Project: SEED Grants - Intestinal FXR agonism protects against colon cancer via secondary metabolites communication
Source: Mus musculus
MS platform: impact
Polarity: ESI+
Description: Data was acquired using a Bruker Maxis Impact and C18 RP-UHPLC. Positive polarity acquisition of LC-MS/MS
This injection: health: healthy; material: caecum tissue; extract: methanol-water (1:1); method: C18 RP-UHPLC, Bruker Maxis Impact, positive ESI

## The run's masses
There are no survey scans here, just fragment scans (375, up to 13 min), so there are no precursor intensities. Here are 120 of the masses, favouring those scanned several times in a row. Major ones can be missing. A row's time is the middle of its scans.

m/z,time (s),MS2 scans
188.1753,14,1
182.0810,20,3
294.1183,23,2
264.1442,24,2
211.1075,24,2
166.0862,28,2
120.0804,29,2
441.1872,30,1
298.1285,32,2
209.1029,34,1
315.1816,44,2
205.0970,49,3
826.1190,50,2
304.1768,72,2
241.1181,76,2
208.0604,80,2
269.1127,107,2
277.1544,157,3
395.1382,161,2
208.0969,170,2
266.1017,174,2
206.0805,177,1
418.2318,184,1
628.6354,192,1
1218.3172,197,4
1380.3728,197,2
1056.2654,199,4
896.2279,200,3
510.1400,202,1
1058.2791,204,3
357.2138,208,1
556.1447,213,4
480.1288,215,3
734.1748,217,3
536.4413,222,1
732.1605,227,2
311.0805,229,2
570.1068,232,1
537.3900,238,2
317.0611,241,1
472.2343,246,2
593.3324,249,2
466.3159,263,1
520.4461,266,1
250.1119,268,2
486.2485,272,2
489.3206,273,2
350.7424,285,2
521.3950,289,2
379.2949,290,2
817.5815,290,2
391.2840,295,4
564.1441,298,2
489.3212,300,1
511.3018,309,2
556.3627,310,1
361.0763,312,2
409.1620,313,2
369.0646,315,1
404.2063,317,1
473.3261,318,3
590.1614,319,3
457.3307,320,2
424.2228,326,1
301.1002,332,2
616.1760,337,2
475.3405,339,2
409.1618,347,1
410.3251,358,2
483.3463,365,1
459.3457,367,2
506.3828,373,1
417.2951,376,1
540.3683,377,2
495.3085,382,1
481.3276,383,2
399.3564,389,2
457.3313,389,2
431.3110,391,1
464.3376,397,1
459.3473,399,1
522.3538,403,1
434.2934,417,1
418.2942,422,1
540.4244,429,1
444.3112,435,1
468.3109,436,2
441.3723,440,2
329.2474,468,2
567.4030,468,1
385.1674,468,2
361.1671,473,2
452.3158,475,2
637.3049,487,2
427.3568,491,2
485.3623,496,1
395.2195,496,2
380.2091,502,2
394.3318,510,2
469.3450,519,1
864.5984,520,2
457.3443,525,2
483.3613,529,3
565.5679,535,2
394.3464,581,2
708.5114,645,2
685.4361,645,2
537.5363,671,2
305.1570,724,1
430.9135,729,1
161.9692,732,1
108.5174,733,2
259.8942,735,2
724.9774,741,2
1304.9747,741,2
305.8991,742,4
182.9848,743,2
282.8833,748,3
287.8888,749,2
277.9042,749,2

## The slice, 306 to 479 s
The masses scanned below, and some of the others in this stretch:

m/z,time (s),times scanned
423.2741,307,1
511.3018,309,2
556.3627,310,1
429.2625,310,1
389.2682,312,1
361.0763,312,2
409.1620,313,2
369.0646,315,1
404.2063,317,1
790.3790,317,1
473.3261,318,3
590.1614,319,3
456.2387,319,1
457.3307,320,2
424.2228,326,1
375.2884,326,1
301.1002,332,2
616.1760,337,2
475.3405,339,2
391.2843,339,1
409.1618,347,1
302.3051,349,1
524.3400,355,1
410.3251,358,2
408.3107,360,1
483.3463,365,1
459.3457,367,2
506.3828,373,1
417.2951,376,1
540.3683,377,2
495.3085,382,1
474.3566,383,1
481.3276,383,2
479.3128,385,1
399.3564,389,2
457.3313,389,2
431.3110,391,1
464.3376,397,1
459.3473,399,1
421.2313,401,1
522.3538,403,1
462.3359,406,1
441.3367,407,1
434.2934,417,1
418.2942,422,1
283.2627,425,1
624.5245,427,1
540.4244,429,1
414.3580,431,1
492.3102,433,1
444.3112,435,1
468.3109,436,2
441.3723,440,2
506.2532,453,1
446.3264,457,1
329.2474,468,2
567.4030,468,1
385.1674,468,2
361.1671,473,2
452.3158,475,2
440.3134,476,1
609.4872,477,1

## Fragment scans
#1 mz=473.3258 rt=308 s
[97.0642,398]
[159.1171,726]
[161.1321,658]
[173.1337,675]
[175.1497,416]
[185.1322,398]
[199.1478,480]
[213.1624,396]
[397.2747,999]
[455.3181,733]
Composition C29H45O5+; not identified further. Estimated probability 1.00.
Peak formulas, by exact mass: 97.0642 = C6H9O+; 159.1171 = C12H15+; 161.1321 = C12H17+; 185.1322 = C14H17+; 199.1478 = C15H19+; 213.1624 = C16H21+

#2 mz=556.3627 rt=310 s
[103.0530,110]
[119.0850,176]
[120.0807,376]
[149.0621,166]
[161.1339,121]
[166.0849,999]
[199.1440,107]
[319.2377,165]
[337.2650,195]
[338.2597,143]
Composition C33H50NO6+; not identified further.

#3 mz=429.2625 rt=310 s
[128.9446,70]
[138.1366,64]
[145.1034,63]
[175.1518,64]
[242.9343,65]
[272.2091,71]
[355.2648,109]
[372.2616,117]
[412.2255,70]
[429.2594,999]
Best ion formula, uncertain: C24H38NaO5+. A better scan would help confirm this.

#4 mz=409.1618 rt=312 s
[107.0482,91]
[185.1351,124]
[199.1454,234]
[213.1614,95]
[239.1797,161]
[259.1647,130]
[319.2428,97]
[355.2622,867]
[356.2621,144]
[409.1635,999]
Best ion formula, uncertain: C22H26NaO6+.

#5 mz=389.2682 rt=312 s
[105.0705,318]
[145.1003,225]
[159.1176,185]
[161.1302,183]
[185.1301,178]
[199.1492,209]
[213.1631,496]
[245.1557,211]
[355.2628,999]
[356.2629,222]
Composition C24H37O4+; not identified further. A better scan would help confirm this.

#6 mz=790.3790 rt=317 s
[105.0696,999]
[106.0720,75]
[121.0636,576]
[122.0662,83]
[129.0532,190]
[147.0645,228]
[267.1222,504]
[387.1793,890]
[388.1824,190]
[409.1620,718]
Best ion formula, uncertain: C44H56NO12+. This ion alone may not settle the call. Estimated probability 0.70.
Peak formulas, by exact mass: 105.0696 = C8H9+; 121.0636 = C8H9O+; 147.0645 = C6H11O4+; 267.1222 = C14H19O5+; 387.1793 = C22H27O6+

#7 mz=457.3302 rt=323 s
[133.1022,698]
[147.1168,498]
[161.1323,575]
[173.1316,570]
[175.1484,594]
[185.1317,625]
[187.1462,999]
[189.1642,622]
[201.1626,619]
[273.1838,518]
Composition C29H45O4+; not identified further. Estimated probability 0.93.
Chance of each structure for C29H44O4 [M+H]+: 30-Norhederagenin, C=C1CCC2(C(=O)O)CCC3(C)C(=CCC4C5(C)CCC(O)C(C)(CO)C5CCC43C)C2C1: 18%; none of these: 82%
Peak formulas, by exact mass: 147.1168 = C11H15+; 161.1323 = C12H17+; 173.1316 = C13H17+; 175.1484 = C13H19+; 185.1317 = C14H17+; 189.1642 = C14H21+; 201.1626 = C15H21+; 273.1838 = C18H25O2+ loss of C11H20O2

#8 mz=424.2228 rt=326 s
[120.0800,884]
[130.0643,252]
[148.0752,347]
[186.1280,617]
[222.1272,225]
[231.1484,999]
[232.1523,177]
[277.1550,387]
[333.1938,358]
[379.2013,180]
C24H30N3O4+; most likely C24H29N3O4 as [M+H]+. No structure assigned. Estimated probability 0.77. Class: Carboxylic acids and derivatives.
Peak formulas, by exact mass: 120.0800 = C8H10N+; 130.0643 = C9H8N+; 148.0752 = C9H10NO+; 186.1280 = C13H16N+; 222.1272 = C16H16N+; 231.1484 = C14H19N2O+ loss of C10H11NO3; 277.1550 = C15H21N2O3+ loss of C9H9NO; 333.1938 = C19H27NO4+•; 379.2013 = C23H27N2O3+ loss of CH3NO

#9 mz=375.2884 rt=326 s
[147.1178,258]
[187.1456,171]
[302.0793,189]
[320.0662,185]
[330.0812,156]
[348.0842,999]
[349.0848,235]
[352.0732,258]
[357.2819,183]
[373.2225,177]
Best ion formula, uncertain: C24H39O3+. Much of the strong signal is not assigned to this ion.

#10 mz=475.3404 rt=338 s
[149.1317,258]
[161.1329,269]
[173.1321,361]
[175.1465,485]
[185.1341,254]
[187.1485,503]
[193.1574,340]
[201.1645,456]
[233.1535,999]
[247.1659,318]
Composition C29H47O5+; not identified further. A better scan would help confirm this. Estimated probability 0.96.
Chance of each structure for C29H46O5 [M+H]+: 16-Desacetylfusidic acid, CC(C)=CCCC(C(=O)O)=C1C(O)CC2(C)C1CC(O)C1C3(C)CCC(O)C(C)C3CCC12C: 14%; CC1CCCC2(C(=O)O)CCC3(C)C(=CCC4C5(C)CC(O)C(O)C(C)(CO)C5CCC43C)C12: 12%; CC1(O)CCCC2(C(=O)O)CCC3(C)C(=CCC4C5(C)CCC(O)C(C)(CO)C5CCC43C)C12: 8%; none of these: 66%
Peak formulas, by exact mass: 149.1317 = C11H17+; 161.1329 = C12H17+; 173.1321 = C13H17+; 187.1485 = C14H19+; 193.1574 = C13H21O+; 233.1535 = C15H21O2+

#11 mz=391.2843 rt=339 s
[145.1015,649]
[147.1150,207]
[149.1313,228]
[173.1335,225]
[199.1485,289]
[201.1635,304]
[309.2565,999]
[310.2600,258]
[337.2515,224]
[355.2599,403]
Composition C24H39O4+; not identified further. Estimated probability 0.96. Class: Steroids and steroid derivatives. A better scan would help confirm this.
Chance of each structure for C24H38O4 [M+H]+: 12-Ketolithocholic acid, CC(CCC(=O)O)C1CCC2C3CCC4CC(O)CCC4(C)C3CC(=O)C12C: 9%; 3a,7k-chenodeoxy-cholic-acid, CC(CCC(=O)O)C1CCC2C3C(=O)CC4CC(O)CCC4(C)C3CCC12C: 7%; Apocholic acid, CC(CCC(=O)O)C1CCC2=C3CCC4CC(O)CCC4(C)C3CC(O)C21C: 7%; none of these: 77%
Peak formulas, by exact mass: 145.1015 = C11H13+; 149.1313 = C11H17+; 199.1485 = C15H19+ loss of C9H20O4; 201.1635 = C15H21+ loss of C9H18O4; 309.2565 = C23H33+; 337.2515 = C24H33O+ loss of 3 H2O

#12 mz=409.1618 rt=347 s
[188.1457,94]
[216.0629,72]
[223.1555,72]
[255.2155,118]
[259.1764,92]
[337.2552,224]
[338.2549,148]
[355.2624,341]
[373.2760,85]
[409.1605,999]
Best ion formula, uncertain: C22H26NaO6+. A better scan would help confirm this.

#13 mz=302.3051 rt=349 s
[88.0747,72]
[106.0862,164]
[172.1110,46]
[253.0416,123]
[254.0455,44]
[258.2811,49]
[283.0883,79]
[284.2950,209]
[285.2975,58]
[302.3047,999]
Composition C18H40NO2+; not identified further.

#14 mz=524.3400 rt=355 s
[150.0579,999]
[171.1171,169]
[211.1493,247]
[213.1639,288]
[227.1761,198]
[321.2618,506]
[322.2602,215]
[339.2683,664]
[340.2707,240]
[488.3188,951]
Composition C29H50NO5S+; not identified further. Estimated probability 1.00. Class: Steroids and steroid derivatives.
Peak formulas, by exact mass: 150.0579 = C5H12NO2S+; 171.1171 = C13H15+; 213.1639 = C16H21+; 321.2618 = C17H37O5+; 339.2683 = C24H35O+; 488.3188 = C29H46NO3S+ loss of 2 H2O

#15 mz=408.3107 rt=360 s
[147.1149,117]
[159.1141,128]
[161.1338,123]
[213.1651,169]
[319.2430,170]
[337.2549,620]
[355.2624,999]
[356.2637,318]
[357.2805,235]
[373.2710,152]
Composition C24H42NO4+; not identified further. A better scan would help confirm this.

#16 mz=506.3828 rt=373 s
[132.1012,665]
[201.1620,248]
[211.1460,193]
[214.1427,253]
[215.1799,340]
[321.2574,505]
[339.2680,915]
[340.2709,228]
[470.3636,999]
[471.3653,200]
[M+H]+ of C30H51NO5; probably leucinodeoxycholic acid, CC(C)CC(NC(=O)CCC(C)C1CCC2C3CCC4CC(O)CCC4(C)C3CC(O)C12C)C(=O)O or a near isomer. Estimated probability 0.74. Class: Steroids and steroid derivatives.
Peak formulas, by exact mass: 132.1012 = C6H14NO2+; 214.1427 = C11H20NO3+; 215.1799 = C16H23+; 470.3636 = C30H48NO3+ loss of 2 H2O

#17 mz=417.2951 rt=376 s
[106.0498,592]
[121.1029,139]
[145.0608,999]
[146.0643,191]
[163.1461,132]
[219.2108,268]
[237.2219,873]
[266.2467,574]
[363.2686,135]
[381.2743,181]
C21H41N2O6+; most likely C21H40N2O6 as [M+H]+. No structure assigned. A better scan would help confirm this. Estimated probability 0.92.
Chance of each structure for C21H40N2O6 [M+H]+: CCCCCCCCCCCCCC(O)CC(=O)NCC(=O)NC(CO)C(=O)O (in silico): 13%; CC(C)CCCCCCCCCCC(O)CC(=O)NCC(=O)NC(CO)C(=O)O (in silico): 5%; none of these: 82%
Peak formulas, by exact mass: 106.0498 = C3H8NO3+; 145.0608 = C5H9N2O3+; 219.2108 = C16H27+ loss of C5H14N2O6; 266.2467 = C17H32NO+ loss of C4H9NO5; 381.2743 = C21H37N2O4+ loss of 2 H2O

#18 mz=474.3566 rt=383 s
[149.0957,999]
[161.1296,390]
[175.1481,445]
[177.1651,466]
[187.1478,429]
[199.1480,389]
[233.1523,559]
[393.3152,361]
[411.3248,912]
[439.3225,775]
C29H48NO4+; most likely C29H44O4 as [M+NH4]+. No structure assigned.

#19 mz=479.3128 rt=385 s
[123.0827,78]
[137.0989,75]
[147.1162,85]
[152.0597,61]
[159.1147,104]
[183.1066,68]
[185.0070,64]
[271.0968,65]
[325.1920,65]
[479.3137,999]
Comes out with scan 18, and together they fit one molecule, C29H44O4, as [M+NH4]+ there and [M+Na]+ here. The ion is then C29H44NaO4+.

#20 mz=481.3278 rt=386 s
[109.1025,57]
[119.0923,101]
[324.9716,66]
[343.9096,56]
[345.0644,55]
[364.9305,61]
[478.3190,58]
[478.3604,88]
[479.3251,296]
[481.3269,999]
Best ion formula, uncertain: C29H46NaO4+. This ion alone may not settle the call.

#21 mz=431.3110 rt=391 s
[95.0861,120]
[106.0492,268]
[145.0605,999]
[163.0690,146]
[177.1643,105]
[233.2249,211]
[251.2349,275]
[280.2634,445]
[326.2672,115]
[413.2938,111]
Tentatively N-3-hydroxy-13-methyl-hexadecanoyl glycyl-serine, CC(C)CCCCCCCCCCCC(O)CC(=O)NCC(=O)NC(CO)C(=O)O or a related isomer (C22H42N2O6, [M+H]+). Estimated probability 0.61.
Peak formulas, by exact mass: 95.0861 = C7H11+; 106.0492 = C3H8NO3+; 145.0605 = C5H9N2O3+; 177.1643 = C13H21+; 233.2249 = C17H29+ loss of C5H14N2O6; 280.2634 = C18H34NO+ loss of C4H9NO5; 326.2672 = C19H36NO3+ loss of C3H7NO3

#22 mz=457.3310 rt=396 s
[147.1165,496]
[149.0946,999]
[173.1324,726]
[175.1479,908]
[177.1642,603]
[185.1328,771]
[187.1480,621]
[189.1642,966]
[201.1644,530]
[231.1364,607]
C29H45O4+; most likely C29H44O4 as [M+H]+. No structure assigned. Estimated probability 0.84.
Chance of each structure for C29H44O4 [M+H]+: 30-Norhederagenin, C=C1CCC2(C(=O)O)CCC3(C)C(=CCC4C5(C)CCC(O)C(C)(CO)C5CCC43C)C2C1: 11%; CC(C)=CCCC1=C2C(CC3(C)C2CC(O)C2C4(C)CCC(O)C(C)C4CCC23C)OC1=O: 4%; none of these: 85%
Peak formulas, by exact mass: 147.1165 = C11H15+; 173.1324 = C13H17+; 175.1479 = C13H19+; 177.1642 = C13H21+; 185.1328 = C14H17+; 187.1480 = C14H19+; 189.1642 = C14H21+; 201.1644 = C15H21+

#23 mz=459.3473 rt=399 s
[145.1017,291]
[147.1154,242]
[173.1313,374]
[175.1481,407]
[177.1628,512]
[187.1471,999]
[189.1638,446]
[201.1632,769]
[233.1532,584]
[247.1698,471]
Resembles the [M+H]+ spectrum of ilexgeninA (CC1CCC2(C(=O)O)CCC3(C)C(=CCC4C5(C)CCC(O)C(C)(C(=O)O)C5CCC43C)C2C1(C)O, m/z 503.3367); the precursor differs by -CO2. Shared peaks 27, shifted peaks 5. Ion C29H47O4+, neutral C29H46O4. Treat the relationship as a lead only.
Peak formulas, by exact mass: 145.1017 = C11H13+; 173.1313 = C13H17+; 175.1481 = C13H19+; 177.1628 = C13H21+; 187.1471 = C14H19+; 189.1638 = C14H21+; 201.1632 = C15H21+

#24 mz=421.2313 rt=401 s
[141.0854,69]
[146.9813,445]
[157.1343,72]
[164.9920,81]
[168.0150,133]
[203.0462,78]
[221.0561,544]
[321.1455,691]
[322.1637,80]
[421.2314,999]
Tentatively Tri(butoxyethyl)phosphate, CCCCOCCOP(=O)(OCCOCCCC)OCCOCCCC (C18H39O7P, [M+Na]+).

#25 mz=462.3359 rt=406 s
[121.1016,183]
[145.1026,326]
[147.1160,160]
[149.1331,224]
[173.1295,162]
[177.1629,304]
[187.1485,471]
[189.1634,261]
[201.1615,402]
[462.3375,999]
Low-mass fragments fit 147.1160 C11H15+. Formula: undetermined. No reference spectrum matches.

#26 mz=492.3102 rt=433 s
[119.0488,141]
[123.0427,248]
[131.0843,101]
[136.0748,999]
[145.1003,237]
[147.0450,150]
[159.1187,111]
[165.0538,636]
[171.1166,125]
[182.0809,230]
C31H41NO4, [M+H]+: FA 22:6 amide of tyrosine or an isomer (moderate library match). Compound class: N-acyl amide.
Peak formulas, by exact mass: 119.0488 = C8H7O+; 131.0843 = C10H11+; 136.0748 = C8H10NO+; 145.1003 = C11H13+; 165.0538 = C9H9O3+; 171.1166 = C13H15+; 182.0809 = C9H12NO3+

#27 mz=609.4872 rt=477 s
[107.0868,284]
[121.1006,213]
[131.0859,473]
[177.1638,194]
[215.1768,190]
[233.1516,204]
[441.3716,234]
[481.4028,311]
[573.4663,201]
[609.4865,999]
Composition C40H65O4+; not identified further. Estimated probability 0.95.
Peak formulas, by exact mass: 121.1006 = C9H13+; 131.0859 = C10H11+; 177.1638 = C13H21+; 441.3716 = C30H49O2+ loss of C10H16O2; 481.4028 = C33H53O2+ loss of C7H12O2; 573.4663 = C40H61O2+ loss of 2 H2O; 609.4865 = precursor

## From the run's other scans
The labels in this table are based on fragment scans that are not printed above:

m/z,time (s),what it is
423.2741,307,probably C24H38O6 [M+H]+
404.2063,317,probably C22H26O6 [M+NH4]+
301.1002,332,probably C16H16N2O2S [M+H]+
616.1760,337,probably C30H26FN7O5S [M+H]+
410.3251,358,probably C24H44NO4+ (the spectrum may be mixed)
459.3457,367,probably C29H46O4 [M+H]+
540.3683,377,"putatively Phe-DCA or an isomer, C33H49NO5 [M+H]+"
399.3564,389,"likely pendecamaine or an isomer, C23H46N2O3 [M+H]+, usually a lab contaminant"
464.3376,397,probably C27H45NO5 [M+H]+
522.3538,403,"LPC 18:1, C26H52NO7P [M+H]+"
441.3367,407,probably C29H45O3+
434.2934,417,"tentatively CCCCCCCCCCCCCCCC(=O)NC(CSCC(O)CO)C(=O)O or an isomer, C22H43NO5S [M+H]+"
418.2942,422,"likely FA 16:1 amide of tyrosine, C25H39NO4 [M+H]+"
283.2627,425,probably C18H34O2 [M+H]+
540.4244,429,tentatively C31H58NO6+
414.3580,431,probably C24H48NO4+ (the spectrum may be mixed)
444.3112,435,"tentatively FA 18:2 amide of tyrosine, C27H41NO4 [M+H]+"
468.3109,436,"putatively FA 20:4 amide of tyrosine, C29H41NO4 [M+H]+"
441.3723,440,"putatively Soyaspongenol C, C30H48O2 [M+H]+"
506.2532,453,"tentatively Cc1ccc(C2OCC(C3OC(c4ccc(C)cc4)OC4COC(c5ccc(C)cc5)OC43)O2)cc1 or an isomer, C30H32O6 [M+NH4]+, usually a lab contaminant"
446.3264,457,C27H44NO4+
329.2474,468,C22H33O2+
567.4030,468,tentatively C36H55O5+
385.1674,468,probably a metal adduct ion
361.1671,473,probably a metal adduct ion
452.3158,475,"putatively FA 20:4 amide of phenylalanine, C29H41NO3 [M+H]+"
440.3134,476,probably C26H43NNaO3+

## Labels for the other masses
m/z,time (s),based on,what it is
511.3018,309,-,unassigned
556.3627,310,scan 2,probably C33H50NO6+
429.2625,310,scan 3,tentatively C24H38NaO5+
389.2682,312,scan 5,probably C24H37O4+
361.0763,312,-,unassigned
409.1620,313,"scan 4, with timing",probably [M+Na]+ of the molecule that gives 404.2063 (C22H26O6)
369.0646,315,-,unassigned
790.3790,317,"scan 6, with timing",probably [2M+NH4]+ of the molecule that gives 404.2063 (C22H26O6)
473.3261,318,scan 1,C29H45O5+
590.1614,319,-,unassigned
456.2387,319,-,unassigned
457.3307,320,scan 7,C29H45O4+
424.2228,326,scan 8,probably C24H29N3O4 [M+H]+
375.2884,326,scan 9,tentatively C24H39O3+ (the spectrum may be mixed)
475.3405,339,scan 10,probably C29H47O5+
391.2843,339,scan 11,probably C24H39O4+
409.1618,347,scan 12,tentatively C22H26NaO6+
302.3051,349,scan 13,probably C18H40NO2+
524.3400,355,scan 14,C29H50NO5S+
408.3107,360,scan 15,probably C24H42NO4+
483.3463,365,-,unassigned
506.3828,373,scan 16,"likely leucinodeoxycholic acid or an isomer, C30H51NO5 [M+H]+"
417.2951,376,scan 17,probably C21H40N2O6 [M+H]+
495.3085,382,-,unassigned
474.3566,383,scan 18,probably C29H44O4 [M+NH4]+
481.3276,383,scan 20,tentatively C29H46NaO4+
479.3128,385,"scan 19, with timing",probably [M+Na]+ of the molecule that gives 457.3313 (C29H44O4)
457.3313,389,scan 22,probably C29H44O4 [M+H]+
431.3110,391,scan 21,"tentatively N-3-hydroxy-13-methyl-hexadecanoyl glycyl-serine or an isomer, C22H42N2O6 [M+H]+"
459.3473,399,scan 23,probably C29H46O4 [M+H]+
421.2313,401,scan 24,"tentatively Tri(butoxyethyl)phosphate, C18H39O7P [M+Na]+, usually a lab contaminant"
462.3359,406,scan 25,unassigned
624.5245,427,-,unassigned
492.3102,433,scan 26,"tentatively FA 22:6 amide of tyrosine or an isomer, C31H41NO4 [M+H]+"
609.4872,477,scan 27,C40H65O4+

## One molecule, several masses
- At 317 s, 3 masses probably come from one molecule, C22H26O6: 404.2063 [M+NH4]+, 409.1620 [M+Na]+ and 790.3790 [2M+NH4]+.
- At 389 s, 2 masses probably come from one molecule, C29H44O4: 457.3313 [M+H]+ and 479.3128 [M+Na]+.